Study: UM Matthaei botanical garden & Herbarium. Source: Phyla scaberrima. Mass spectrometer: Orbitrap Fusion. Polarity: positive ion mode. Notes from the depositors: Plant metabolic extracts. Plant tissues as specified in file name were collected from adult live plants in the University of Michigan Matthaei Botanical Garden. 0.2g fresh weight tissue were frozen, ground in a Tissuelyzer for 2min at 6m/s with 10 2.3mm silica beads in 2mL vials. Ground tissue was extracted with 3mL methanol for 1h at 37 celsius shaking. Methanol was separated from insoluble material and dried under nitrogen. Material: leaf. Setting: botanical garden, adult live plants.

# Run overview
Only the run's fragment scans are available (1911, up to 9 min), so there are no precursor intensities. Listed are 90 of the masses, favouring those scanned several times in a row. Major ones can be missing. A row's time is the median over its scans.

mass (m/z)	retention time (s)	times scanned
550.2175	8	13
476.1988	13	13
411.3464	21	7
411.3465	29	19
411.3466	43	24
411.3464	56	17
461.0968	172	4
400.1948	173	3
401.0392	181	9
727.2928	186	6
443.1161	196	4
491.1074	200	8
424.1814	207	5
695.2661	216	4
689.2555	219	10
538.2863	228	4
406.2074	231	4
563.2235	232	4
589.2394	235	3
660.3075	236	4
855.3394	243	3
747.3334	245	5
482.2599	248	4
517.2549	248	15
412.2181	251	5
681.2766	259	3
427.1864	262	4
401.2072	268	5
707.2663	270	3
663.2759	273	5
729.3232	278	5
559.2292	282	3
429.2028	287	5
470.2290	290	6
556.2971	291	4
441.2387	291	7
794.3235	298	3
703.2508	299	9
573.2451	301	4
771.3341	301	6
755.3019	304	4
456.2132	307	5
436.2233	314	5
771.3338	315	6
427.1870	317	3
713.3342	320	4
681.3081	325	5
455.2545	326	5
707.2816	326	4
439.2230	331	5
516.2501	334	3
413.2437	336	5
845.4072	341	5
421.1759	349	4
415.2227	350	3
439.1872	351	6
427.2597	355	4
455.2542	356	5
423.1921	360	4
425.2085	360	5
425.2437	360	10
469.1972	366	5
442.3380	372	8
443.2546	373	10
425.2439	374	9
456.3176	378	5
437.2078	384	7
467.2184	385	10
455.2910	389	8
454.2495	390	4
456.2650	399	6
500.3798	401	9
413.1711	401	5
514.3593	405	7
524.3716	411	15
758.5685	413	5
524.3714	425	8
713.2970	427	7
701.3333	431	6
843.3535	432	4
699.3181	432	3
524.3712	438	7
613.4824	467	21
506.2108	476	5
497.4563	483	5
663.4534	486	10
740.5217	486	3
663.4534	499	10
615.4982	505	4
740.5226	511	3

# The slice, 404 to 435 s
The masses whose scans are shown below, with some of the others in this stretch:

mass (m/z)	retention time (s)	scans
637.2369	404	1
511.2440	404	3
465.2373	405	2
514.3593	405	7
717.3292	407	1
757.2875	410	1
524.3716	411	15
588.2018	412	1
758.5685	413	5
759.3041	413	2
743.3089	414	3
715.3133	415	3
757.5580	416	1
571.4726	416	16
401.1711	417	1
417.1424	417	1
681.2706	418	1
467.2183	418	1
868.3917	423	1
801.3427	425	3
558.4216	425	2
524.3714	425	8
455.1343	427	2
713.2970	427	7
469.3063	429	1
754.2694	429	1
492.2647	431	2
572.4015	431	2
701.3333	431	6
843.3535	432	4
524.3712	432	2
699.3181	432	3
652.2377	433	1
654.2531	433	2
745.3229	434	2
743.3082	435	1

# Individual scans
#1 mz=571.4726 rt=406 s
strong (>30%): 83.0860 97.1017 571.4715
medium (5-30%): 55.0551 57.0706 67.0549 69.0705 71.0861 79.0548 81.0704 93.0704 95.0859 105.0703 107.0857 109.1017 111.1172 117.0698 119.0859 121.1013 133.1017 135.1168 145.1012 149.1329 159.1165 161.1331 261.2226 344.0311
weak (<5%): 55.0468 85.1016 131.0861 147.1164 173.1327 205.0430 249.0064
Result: Best ion formula, uncertain: C37H63O4+.
Peak formulas, by exact mass:
  55.0551 = C4H7+
  57.0706 = C4H9+
  67.0549 = C5H7+
  69.0705 = C5H9+
  71.0861 = C5H11+
  79.0548 = C6H7+
  81.0704 = C6H9+
  83.0860 = C6H11+
  85.1016 = C6H13+
  93.0704 = C7H9+
  95.0859 = C7H11+
  97.1017 = C7H13+
  105.0703 = C8H9+
  107.0857 = C8H11+
  109.1017 = C8H13+
  111.1172 = C8H15+
  117.0698 = C9H9+
  119.0859 = C9H11+
  121.1013 = C9H13+
  131.0861 = C10H11+
  133.1017 = C10H13+
  135.1168 = C10H15+
  145.1012 = C11H13+
  147.1164 = C11H15+
  149.1329 = C11H17+
  159.1165 = C12H15+
  161.1331 = C12H17+
  173.1327 = C13H17+
  571.4715 = C37H63O4+ (precursor)

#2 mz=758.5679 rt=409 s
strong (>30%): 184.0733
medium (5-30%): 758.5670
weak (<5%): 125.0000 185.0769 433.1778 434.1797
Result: phosphatidylcholine; PC 34:2; C42H80NO8P; [M+H]+.
Peak formulas, by exact mass:
  184.0733 = C5H15NO4P+
  758.5670 = C42H81NO8P+ (precursor)

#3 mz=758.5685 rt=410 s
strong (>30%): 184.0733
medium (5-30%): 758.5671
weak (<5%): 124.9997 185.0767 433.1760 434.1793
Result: Level 3: PC 34:2 | C42H80NO8P | [M+H]+.
Peak formulas, by exact mass:
  184.0733 = C5H15NO4P+
  758.5671 = C42H81NO8P+ (precursor)

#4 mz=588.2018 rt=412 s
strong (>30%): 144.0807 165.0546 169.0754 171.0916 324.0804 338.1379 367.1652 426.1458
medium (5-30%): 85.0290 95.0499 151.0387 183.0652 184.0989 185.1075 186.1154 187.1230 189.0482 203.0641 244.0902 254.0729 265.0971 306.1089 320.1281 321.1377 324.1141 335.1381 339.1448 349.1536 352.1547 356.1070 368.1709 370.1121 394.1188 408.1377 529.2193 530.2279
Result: Mass differences fit C6H12O6 to 408.1377. By mass alone: 171.0916 C11H11N2+, 151.0387 C8H7O3+, 144.0807 C10H10N+. Formula: undetermined. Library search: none.

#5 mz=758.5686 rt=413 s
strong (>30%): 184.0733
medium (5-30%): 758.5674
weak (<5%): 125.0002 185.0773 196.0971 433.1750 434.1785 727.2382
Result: Lipid: PC 34:2 (C42H80NO8P, [M+H]+). Sum composition; the individual chains are not resolved.
Peak formulas, by exact mass:
  184.0733 = C5H15NO4P+
  758.5674 = C42H81NO8P+ (precursor)

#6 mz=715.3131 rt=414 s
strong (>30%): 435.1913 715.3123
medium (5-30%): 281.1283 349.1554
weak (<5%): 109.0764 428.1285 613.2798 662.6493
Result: Best ion formula, uncertain: C42H43N4O7+. Estimated probability 0.66.
Chance of each structure for C42H42N4O7 [M+H]+:
  COC(=O)C1=COC(C)C2Cn3ccc4c5ccccc5nc-4c3C(C3OC(C)C4C(=O)N5CCc6c([nH]c7ccccc67)C5CC4C3C(=O)OC)C12 (in silico) (0.09)
  COC(=O)C1=COC(C)C2Cn3ccc4c5ccccc5nc-4c3C(C3OC(C)C4CN5C=Cc6c([nH]c7cc(O)ccc67)C5CC4C3C(=O)OC)C12 (in silico) (0.04)
  none of these (0.87)
Peak formulas, by exact mass:
  281.1283 = C17H17N2O2+
  349.1554 = C21H21N2O3+
  435.1913 = C25H27N2O5+
  613.2798 = C38H37N4O4+ (loss of C4H6O3)
  715.3123 = C42H43N4O7+ (precursor)

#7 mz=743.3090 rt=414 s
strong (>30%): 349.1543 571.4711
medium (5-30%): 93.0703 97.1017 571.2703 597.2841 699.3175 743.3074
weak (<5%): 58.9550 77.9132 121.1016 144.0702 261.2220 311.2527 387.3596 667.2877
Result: Best ion formula, uncertain: C42H47O12+. This scan alone may not settle the call. Some main peaks are unassigned, so the spectrum may be mixed.

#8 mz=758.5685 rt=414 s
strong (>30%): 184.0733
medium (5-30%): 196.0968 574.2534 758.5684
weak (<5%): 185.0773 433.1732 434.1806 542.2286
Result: Level 3: PC 34:2 | C42H80NO8P | [M+H]+.
Peak formulas, by exact mass:
  184.0733 = C5H15NO4P+
  196.0968 = C10H14NO3+
  758.5684 = C42H81NO8P+ (precursor)

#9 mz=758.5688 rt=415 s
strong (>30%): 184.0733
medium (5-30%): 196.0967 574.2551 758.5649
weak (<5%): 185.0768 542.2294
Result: Lipid: PC 34:2 (C42H80NO8P, [M+H]+). Sum composition; the individual chains are not resolved.
Peak formulas, by exact mass:
  184.0733 = C5H15NO4P+
  196.0967 = C10H14NO3+
  758.5649 = C42H81NO8P+ (precursor)

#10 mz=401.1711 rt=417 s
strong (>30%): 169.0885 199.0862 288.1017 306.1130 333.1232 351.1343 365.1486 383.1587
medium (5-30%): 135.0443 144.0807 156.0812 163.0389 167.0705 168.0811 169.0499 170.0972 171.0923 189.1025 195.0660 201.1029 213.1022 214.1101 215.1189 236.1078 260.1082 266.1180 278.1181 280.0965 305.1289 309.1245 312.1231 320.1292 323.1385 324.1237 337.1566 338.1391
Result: Best ion formula, uncertain: C21H25N2O6+. Estimated probability 0.65.
Peak formulas, by exact mass:
  135.0443 = C8H7O2+
  144.0807 = C10H10N+
  156.0812 = C11H10N+
  163.0389 = C9H7O3+
  167.0705 = C9H11O3+
  168.0811 = C12H10N+
  169.0499 = C8H9O4+
  169.0885 = C12H11N+•
  170.0972 = C12H12N+
  189.1025 = C11H13N2O+
  195.0660 = C10H11O4+
  199.0862 = C12H11N2O+
  201.1029 = C12H13N2O+
  213.1022 = C13H13N2O+ (loss of C8H12O5)
  214.1101 = C13H14N2O+•
  215.1189 = C13H15N2O+ (loss of C8H10O5)
  236.1078 = C16H14NO+ (loss of C5H11NO5)
  266.1180 = C17H16NO2+ (loss of C4H9NO4)
  278.1181 = C18H16NO2+ (loss of C3H9NO4)
  280.0965 = C17H14NO3+ (loss of C4H11NO3)
  288.1017 = C19H14NO2+
  305.1289 = C19H17N2O2+
  306.1130 = C19H16NO3+
  309.1245 = C18H17N2O3+ (loss of C3H8O3)
  312.1231 = C18H18NO4+ (loss of C3H7NO2)
  320.1292 = C20H18NO3+
  323.1385 = C19H19N2O3+ (loss of C2H6O3)
  324.1237 = C19H18NO4+ (loss of C2H7NO2)
  333.1232 = C20H17N2O3+
  338.1391 = C20H20NO4+ (loss of CH5NO2)
  351.1343 = C20H19N2O4+

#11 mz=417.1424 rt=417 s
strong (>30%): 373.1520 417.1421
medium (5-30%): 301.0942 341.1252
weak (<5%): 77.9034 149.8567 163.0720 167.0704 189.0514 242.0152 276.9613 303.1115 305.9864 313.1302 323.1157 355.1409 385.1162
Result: Best ion formula, uncertain: C22H22N2NaO5+. Estimated probability 0.61.
Peak formulas, by exact mass:
  167.0704 = C9H11O3+
  301.0942 = C17H14N2NaO2+ (loss of C5H8O3)
  341.1252 = C19H19NO5+•
  355.1409 = C21H20N2NaO2+ (loss of CH2O3)
  373.1520 = C21H22N2NaO3+ (loss of CO2)
  385.1162 = C21H18N2NaO4+ (loss of CH4O)
  417.1421 = C22H22N2NaO5+ (precursor)

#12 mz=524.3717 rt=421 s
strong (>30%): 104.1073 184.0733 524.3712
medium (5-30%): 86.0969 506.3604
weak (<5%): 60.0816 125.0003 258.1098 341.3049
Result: Lipid: LPC 18:0 (C26H54NO7P, [M+H]+). The spectrum gives chain length, not branching or attachment site.
Peak formulas, by exact mass:
  86.0969 = C5H12N+
  104.1073 = C5H14NO+
  184.0733 = C5H15NO4P+
  506.3604 = C26H53NO6P+ (loss of H2O)
  524.3712 = C26H55NO7P+ (precursor)

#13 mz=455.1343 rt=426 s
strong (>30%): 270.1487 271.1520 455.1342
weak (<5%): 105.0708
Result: Composition C24H23O9+; not identified further. This scan alone may not settle the call. Some main peaks are unassigned, so the spectrum may be mixed.

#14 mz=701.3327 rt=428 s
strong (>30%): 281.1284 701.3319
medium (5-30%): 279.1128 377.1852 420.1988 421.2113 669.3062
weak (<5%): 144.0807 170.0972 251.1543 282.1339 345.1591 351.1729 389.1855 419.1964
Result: Ion C42H45N4O6+, likely [M+H]+ of C42H44N4O6; structure open. Estimated probability 0.87.
Chance of each structure for C42H44N4O6 [M+H]+:
  COC(=O)C1=COC(C)C2Cn3ccc4c5ccccc5nc-4c3C(C3OC(C)C4CN5CCc6c([nH]c7ccccc67)C5CC4C3C(=O)OC)C12 (0.20)
  COC(=O)C1=CN2CCc3c([nH]c4ccccc34)C2CC1C1=COC(C2C(C)OC=C3C(=O)N4CCc5c([nH]c6cc(O)ccc56)C4CC32)CC1C (in silico) (0.04)
  none of these (0.76)
Peak formulas, by exact mass:
  279.1128 = C17H15N2O2+
  281.1284 = C17H17N2O2+
  377.1852 = C23H25N2O3+
  419.1964 = C25H27N2O4+
  421.2113 = C25H29N2O4+
  669.3062 = C41H41N4O5+ (loss of CH4O)
  701.3319 = C42H45N4O6+ (precursor)

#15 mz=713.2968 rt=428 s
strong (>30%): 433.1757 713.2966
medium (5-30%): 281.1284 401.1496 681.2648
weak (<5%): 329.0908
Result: Best ion formula, uncertain: C42H41N4O7+. Estimated probability 0.67.
Peak formulas, by exact mass:
  281.1284 = C17H17N2O2+
  401.1496 = C24H21N2O4+
  433.1757 = C25H25N2O5+
  713.2966 = C42H41N4O7+ (precursor)

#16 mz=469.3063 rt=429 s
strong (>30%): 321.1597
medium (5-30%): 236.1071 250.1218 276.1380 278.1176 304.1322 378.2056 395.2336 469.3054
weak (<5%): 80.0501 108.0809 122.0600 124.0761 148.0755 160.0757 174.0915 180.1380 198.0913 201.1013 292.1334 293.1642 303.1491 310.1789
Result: Ranked ion formulas (unconfirmed): C28H41N2O4+ 0.17. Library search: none.

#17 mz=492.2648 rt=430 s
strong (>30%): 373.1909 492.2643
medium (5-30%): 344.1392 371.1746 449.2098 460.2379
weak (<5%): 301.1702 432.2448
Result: Best ion formula, uncertain: C32H34N3O2+. Estimated probability 0.78.
Peak formulas, by exact mass:
  301.1702 = C21H21N2+ (loss of C11H13NO2)
  344.1392 = C21H18N3O2+ (loss of C11H16)
  371.1746 = C24H23N2O2+ (loss of C8H11N)
  373.1909 = C24H25N2O2+ (loss of C8H9N)
  449.2098 = C29H27N3O2+•
  460.2379 = C31H30N3O+ (loss of CH4O)
  492.2643 = C32H34N3O2+ (precursor)

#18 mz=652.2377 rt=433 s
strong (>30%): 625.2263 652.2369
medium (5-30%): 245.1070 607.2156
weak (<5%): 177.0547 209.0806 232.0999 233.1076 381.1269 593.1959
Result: Best ion formula, uncertain: C33H35N5NaO8+. Estimated probability 0.51.
Peak formulas, by exact mass:
  245.1070 = C17H13N2+
  607.2156 = C32H32N4NaO7+ (loss of CH3NO)
  625.2263 = C32H34N4NaO8+ (loss of HCN)
  652.2369 = C33H35N5NaO8+ (precursor)

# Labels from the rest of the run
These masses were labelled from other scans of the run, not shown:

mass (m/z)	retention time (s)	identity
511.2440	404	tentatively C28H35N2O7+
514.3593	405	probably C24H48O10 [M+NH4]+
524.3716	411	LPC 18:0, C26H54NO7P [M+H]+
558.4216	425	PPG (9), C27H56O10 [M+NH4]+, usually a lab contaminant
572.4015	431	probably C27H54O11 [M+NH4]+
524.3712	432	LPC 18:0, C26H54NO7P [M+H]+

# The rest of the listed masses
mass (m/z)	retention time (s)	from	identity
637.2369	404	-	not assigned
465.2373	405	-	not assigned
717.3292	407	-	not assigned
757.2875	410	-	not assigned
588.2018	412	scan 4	not assigned
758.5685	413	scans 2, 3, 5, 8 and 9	PC 34:2, C42H80NO8P [M+H]+
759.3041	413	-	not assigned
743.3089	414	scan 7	tentatively C42H47O12+ (the spectrum may be mixed)
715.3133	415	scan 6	tentatively C42H43N4O7+
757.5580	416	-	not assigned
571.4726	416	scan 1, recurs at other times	tentatively C37H63O4+ (perhaps background, or a peak's tail)
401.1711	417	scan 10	tentatively C21H25N2O6+
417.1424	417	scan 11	tentatively C22H22N2NaO5+
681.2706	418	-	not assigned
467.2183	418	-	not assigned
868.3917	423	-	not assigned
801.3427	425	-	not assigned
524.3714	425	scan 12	LPC 18:0, C26H54NO7P [M+H]+
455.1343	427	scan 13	probably C24H23O9+ (the spectrum may be mixed)
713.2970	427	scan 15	tentatively C42H41N4O7+
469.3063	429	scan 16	not assigned
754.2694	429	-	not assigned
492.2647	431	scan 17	tentatively C32H34N3O2+
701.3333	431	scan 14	probably C42H44N4O6 [M+H]+
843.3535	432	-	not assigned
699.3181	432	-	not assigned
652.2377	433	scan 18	tentatively C33H35N5NaO8+
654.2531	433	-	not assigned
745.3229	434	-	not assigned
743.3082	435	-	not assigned